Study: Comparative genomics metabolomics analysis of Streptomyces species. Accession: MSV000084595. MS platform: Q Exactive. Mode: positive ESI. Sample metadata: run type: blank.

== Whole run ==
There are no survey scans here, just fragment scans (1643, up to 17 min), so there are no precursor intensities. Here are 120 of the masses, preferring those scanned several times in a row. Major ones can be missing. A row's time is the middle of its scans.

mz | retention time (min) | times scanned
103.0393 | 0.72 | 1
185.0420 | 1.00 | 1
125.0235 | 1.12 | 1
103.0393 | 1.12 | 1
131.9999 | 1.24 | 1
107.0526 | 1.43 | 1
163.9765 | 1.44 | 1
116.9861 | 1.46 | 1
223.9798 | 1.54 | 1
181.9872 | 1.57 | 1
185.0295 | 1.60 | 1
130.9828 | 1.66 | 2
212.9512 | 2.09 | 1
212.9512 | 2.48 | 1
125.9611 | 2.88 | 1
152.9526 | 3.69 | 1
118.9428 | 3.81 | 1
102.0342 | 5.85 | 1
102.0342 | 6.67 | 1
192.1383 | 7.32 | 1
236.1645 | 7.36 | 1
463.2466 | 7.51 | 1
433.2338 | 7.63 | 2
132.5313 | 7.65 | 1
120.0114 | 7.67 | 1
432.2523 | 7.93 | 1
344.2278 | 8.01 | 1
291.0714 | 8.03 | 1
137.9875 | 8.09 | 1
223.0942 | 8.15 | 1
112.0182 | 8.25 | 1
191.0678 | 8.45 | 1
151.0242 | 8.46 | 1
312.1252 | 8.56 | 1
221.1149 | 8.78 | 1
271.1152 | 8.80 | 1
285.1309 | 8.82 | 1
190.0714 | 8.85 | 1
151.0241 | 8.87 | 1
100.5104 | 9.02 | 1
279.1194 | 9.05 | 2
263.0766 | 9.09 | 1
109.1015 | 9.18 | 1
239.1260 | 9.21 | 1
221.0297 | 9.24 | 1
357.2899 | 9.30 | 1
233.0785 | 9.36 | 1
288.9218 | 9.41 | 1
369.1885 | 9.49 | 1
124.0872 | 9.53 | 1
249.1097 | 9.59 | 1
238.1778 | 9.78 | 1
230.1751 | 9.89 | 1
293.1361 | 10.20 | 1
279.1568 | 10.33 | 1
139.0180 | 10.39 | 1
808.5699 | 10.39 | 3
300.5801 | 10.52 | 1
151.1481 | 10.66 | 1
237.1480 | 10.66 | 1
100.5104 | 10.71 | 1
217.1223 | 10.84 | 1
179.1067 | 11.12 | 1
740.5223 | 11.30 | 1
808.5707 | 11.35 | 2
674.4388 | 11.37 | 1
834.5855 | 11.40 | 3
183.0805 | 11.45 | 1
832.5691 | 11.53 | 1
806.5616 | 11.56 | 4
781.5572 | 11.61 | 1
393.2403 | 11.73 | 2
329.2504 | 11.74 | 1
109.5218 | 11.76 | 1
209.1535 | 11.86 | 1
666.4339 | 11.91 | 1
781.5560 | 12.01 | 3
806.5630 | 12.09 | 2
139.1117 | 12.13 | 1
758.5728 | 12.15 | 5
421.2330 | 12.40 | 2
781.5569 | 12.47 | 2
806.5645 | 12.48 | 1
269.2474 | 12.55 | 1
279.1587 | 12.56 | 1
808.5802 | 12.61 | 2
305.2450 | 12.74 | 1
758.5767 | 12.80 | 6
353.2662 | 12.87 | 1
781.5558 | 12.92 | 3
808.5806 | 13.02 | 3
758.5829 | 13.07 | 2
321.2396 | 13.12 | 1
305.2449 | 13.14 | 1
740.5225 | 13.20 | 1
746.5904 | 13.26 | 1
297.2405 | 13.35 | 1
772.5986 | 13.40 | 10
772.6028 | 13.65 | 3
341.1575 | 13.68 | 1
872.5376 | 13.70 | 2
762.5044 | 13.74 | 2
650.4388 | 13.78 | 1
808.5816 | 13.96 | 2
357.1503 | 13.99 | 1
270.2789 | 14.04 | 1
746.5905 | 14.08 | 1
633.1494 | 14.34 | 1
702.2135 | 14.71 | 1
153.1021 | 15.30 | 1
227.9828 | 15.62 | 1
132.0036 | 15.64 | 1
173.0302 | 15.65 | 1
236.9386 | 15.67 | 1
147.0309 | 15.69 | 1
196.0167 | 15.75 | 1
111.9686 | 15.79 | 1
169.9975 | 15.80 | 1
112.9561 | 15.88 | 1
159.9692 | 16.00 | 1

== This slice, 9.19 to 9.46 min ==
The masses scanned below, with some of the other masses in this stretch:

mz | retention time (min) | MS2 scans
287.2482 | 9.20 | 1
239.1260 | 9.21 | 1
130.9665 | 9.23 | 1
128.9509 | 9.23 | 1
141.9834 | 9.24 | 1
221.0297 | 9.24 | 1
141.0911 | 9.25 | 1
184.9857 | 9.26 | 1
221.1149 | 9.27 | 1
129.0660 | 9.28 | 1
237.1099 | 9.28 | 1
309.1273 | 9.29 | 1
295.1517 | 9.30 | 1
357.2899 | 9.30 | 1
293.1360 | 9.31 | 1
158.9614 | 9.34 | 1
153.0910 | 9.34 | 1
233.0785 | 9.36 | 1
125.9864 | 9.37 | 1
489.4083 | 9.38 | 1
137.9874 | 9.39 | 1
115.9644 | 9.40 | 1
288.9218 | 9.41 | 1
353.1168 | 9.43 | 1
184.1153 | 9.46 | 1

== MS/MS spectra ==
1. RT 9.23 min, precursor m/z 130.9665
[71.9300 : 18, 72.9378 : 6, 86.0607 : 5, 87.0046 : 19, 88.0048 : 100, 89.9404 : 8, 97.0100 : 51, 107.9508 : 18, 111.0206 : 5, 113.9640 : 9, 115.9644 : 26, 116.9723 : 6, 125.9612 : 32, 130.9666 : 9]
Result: Reads as iron adduct ion (FeC2H5NO2+). A better scan would help confirm this.

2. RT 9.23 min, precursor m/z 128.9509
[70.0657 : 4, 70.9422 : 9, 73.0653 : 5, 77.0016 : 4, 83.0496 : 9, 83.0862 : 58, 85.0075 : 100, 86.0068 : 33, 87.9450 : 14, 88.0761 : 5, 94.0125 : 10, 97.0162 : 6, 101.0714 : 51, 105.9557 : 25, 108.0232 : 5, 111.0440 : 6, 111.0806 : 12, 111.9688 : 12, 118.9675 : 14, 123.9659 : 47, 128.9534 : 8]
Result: No formula scored well. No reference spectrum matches.

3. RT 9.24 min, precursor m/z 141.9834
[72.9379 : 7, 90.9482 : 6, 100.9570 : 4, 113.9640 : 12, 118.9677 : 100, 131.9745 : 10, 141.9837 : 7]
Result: Reads as inorganic or metal-containing ion.

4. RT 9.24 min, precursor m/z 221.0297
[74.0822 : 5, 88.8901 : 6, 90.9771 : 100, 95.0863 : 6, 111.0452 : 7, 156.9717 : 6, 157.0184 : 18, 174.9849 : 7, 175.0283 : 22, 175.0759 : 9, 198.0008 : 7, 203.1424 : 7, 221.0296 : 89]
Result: Reads as inorganic or metal-containing ion.

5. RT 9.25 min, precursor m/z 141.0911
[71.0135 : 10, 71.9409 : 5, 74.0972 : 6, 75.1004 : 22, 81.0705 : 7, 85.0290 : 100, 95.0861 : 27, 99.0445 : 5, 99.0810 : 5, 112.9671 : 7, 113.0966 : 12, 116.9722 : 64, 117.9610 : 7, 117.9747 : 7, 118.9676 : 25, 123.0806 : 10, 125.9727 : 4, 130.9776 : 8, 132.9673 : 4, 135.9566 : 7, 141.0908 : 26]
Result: Ion C8H13O2+, likely [M+H]+ of C8H12O2; structure open.
Peak formulas, by exact mass: 71.0135 C3H3O2+ loss of C5H10; 81.0705 C6H9+ loss of C2H4O2; 85.0290 C4H5O2+ loss of C4H8; 95.0861 C7H11+ loss of CH2O2; 99.0445 C5H7O2+ loss of C3H6; 99.0810 C6H11O+ loss of C2H2O; 113.0966 C7H13O+ loss of CO; 123.0806 C8H11O+ loss of H2O; 141.0908 precursor

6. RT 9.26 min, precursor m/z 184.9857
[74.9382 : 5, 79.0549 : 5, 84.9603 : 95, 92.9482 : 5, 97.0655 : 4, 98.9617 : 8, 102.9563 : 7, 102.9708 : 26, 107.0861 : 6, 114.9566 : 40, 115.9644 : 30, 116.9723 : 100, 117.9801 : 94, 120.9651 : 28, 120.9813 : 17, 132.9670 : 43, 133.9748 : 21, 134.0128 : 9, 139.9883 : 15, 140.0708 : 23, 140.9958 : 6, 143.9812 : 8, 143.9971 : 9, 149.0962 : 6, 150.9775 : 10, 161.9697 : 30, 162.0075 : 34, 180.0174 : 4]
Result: Reads as inorganic or metal-containing ion.

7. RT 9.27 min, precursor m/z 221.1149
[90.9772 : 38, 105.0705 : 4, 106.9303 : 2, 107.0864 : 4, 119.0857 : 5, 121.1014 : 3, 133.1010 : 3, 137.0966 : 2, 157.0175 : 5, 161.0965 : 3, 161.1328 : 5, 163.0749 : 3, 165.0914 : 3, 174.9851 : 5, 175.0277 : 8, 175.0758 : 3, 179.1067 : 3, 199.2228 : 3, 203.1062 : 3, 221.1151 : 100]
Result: No formula scored well. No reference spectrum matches.

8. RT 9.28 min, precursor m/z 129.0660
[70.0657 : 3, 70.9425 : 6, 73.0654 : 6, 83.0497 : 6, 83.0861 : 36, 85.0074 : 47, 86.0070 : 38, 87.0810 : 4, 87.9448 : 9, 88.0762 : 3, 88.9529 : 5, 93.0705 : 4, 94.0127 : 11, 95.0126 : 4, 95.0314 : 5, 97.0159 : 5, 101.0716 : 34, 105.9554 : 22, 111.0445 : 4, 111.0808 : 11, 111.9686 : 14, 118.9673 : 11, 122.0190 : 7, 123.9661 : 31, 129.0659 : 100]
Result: Best ion formula, uncertain: C5H9N2O2+. The call may need more than this one scan. Much of the strong signal is not assigned to this ion.

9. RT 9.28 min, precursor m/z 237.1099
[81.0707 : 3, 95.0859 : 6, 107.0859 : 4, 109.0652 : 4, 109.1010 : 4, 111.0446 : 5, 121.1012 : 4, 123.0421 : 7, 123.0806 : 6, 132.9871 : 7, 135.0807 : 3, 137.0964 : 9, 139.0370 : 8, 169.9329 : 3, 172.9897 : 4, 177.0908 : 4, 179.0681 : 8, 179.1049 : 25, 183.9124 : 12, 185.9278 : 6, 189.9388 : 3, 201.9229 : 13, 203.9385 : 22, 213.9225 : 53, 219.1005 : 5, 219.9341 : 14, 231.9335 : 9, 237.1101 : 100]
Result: Best ion formula, uncertain: C11H18NaO4+. A better scan would help confirm this.

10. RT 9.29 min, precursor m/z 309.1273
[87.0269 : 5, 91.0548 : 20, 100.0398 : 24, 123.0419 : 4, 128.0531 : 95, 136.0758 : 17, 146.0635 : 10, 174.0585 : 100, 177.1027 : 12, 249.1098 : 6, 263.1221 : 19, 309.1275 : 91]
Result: [M+H]+ of C15H20N2O3S, probably benzylpenilloic acid, CC1(C)SC(CNC(=O)Cc2ccccc2)NC1C(=O)O.
Ranked candidates for C15H20N2O3S [M+H]+: 0.78 benzylpenilloic acid, CC1(C)SC(CNC(=O)Cc2ccccc2)NC1C(=O)O; 0.22 other
Peak formulas, by exact mass: 87.0269 C4H7S+; 91.0548 C7H7+ benzyl/tropylium; 100.0398 C4H6NO2+; 128.0531 C6H10NS+ loss of C9H11NO3; 136.0758 C8H10NO+ (piece *NC(=O)Cc1ccccc1); 146.0635 C6H12NOS+ loss of C9H9NO2; 174.0585 C7H12NO2S+ (piece *CC1NC(C(=O)O)C(C)(C)S1); 177.1027 C10H13N2O+ loss of C5H8O2S; 263.1221 C14H19N2OS+ loss of CH2O2; 309.1275 precursor

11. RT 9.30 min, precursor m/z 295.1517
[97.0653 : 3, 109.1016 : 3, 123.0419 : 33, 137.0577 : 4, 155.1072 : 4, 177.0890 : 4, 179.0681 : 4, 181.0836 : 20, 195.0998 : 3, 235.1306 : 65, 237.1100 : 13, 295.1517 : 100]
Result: Ion C14H24NaO5+, likely [M+Na]+ of C14H24O5; structure open.
Peak formulas, by exact mass: 97.0653 C6H9O+ loss of C8H15NaO4; 109.1016 C8H13+ loss of C6H11NaO5; 123.0419 C5H8NaO2+ loss of C9H16O3; 137.0577 C6H10NaO2+ loss of C8H14O3; 155.1072 C9H15O2+ loss of C5H9NaO3; 177.0890 C9H14NaO2+ loss of C5H10O3; 179.0681 C8H12NaO3+ loss of C6H12O2; 181.0836 C8H14NaO3+ loss of C6H10O2; 195.0998 C9H16NaO3+ loss of C5H8O2; 235.1306 C12H20NaO3+ loss of C2H4O2; 237.1100 C11H18NaO4+ loss of C3H6O; 295.1517 precursor

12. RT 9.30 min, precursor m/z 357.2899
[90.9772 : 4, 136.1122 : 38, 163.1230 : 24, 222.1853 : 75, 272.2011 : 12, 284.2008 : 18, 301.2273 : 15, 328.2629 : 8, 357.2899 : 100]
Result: Ion C23H37N2O+, likely [M+H]+ of C23H36N2O; structure open.
Ranked candidates for C23H36N2O [M+H]+: 0.20 OCCCCC1C2CCCN3CCCC(CN1CCc1ccccc1)C23; 0.07 Cc1ccc(CN2CC3CCCN4CCCC(C2CCCCO)C34)cc1; 0.73 other
Peak formulas, by exact mass: 136.1122 C9H14N+; 163.1230 C10H15N2+ loss of C13H22O; 222.1853 C14H24NO+ loss of C9H13N; 272.2011 C18H26NO+ loss of C5H11N; 357.2899 precursor

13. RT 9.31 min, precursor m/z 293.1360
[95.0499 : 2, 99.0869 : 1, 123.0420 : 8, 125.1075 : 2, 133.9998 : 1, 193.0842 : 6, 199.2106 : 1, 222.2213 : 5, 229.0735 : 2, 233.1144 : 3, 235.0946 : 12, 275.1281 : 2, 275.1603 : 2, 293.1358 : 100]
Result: Best ion formula, uncertain: C14H22NaO5+.
Peak formulas, by exact mass: 95.0499 C6H7O+ loss of C8H15NaO4; 123.0420 C5H8NaO2+ loss of C9H14O3; 193.0842 C9H14NaO3+ loss of C5H8O2; 235.0946 C11H16NaO4+ loss of C3H6O; 293.1358 precursor

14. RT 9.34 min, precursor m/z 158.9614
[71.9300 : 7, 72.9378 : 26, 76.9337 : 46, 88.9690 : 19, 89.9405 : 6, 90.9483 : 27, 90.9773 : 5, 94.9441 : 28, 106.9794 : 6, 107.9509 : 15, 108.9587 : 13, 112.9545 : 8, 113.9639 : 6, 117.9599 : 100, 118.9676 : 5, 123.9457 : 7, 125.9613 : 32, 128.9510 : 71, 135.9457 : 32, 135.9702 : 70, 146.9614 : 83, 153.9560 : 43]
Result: Reads as salt cluster ion.

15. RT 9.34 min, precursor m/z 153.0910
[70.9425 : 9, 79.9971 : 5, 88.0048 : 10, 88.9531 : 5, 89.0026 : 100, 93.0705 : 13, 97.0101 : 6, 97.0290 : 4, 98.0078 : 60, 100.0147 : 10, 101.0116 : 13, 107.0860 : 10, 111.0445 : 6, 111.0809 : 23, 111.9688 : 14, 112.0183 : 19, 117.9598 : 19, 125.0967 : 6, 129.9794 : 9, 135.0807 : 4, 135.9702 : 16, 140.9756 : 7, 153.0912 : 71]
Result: The ion is C9H13O2+. A better scan would help confirm this. Much of the strong signal is not assigned to this ion.

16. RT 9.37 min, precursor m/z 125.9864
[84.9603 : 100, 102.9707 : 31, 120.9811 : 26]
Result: Reads as calcium adduct ion (CaC3H4NO2+).

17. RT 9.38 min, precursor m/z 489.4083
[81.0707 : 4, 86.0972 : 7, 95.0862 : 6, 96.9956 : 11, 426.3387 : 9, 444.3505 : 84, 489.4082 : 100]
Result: No formula scored well. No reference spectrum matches.

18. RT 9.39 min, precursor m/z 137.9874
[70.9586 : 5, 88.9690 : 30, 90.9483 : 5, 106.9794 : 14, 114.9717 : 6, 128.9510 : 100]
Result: Reads as inorganic or metal-containing ion.

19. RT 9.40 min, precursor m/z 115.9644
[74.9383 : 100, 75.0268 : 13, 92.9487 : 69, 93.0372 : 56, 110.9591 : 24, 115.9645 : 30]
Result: Reads as inorganic or metal-containing ion.

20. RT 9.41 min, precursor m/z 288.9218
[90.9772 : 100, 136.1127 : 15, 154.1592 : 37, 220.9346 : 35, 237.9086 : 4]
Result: No formula scored well. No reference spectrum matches.

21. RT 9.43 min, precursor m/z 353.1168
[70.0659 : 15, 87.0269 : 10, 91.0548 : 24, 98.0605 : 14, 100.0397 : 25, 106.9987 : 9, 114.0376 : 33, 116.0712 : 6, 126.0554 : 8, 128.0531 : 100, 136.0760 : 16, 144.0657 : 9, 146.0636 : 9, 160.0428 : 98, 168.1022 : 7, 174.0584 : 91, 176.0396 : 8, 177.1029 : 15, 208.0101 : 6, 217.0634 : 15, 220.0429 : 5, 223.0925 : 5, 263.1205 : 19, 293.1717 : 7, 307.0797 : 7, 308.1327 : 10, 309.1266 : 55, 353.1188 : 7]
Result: Ion C16H21N2O5S+, likely [M+H]+ of C16H20N2O5S; structure open. Likely class: Carboxylic acids and derivatives.
Ranked candidates for C16H20N2O5S [M+H]+: 0.60 Benzylpenicilloic acid, CC1(C)SC(C(NC(=O)Cc2ccccc2)C(=O)O)NC1C(=O)O; 0.07 CC1(C)C(C(=O)O)N2C(=O)C(NC(=O)Cc3ccccc3)C2[SH]1O; 0.33 other
Peak formulas, by exact mass: 70.0659 C4H8N+; 87.0269 C4H7S+; 91.0548 C7H7+; 98.0605 C5H8NO+; 100.0397 C4H6NO2+; 106.9987 C2H3O5+; 114.0376 C5H8NS+; 116.0712 C5H10NO2+; 126.0554 C6H8NO2+; 128.0531 C6H10NS+; 136.0760 C8H10NO+; 144.0657 C6H10NO3+; 146.0636 C6H12NOS+; 160.0428 C6H10NO2S+ loss of C10H11NO3; 168.1022 C9H14NO2+ loss of C7H7NO3S; 174.0584 C7H12NO2S+ loss of C9H9NO3; 177.1029 C10H13N2O+ loss of C6H8O4S; 220.0429 C11H10NO2S+ loss of C5H11NO3; 353.1188 precursor

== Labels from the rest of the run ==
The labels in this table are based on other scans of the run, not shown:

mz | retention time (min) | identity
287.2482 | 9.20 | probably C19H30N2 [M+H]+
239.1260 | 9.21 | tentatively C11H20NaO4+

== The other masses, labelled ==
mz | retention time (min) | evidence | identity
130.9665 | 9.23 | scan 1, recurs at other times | probably an iron adduct ion (perhaps background, or a peak's tail)
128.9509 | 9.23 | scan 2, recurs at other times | not assigned (perhaps background, or a peak's tail)
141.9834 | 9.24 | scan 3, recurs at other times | probably an inorganic or metal-containing ion (perhaps background, or a peak's tail)
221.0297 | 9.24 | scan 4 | probably an inorganic or metal-containing ion
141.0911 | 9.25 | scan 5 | probably C8H12O2 [M+H]+
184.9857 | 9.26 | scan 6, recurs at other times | probably an inorganic or metal-containing ion (perhaps background, or a peak's tail)
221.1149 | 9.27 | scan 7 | not assigned
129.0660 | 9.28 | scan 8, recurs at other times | tentatively C5H9N2O2+ (the spectrum may be mixed) (perhaps background, or a peak's tail)
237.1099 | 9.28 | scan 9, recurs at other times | tentatively C11H18NaO4+ (perhaps background, or a peak's tail)
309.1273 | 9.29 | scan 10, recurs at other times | likely benzylpenilloic acid, C15H20N2O3S [M+H]+ (perhaps background, or a peak's tail)
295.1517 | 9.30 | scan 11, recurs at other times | probably C14H24O5 [M+Na]+ (perhaps background, or a peak's tail)
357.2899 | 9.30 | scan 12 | probably C23H36N2O [M+H]+
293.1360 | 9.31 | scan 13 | tentatively C14H22NaO5+
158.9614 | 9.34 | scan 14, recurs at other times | probably a salt cluster ion (perhaps background, or a peak's tail)
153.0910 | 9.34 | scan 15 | probably C9H13O2+ (the spectrum may be mixed)
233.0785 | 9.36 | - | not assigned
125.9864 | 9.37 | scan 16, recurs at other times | probably a calcium adduct ion (perhaps background, or a peak's tail)
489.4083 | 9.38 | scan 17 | not assigned
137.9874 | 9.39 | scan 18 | probably an inorganic or metal-containing ion
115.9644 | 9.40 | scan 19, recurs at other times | probably an inorganic or metal-containing ion (perhaps background, or a peak's tail)
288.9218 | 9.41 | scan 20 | not assigned
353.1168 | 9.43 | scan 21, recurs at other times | probably C16H20N2O5S [M+H]+ (perhaps background, or a peak's tail)
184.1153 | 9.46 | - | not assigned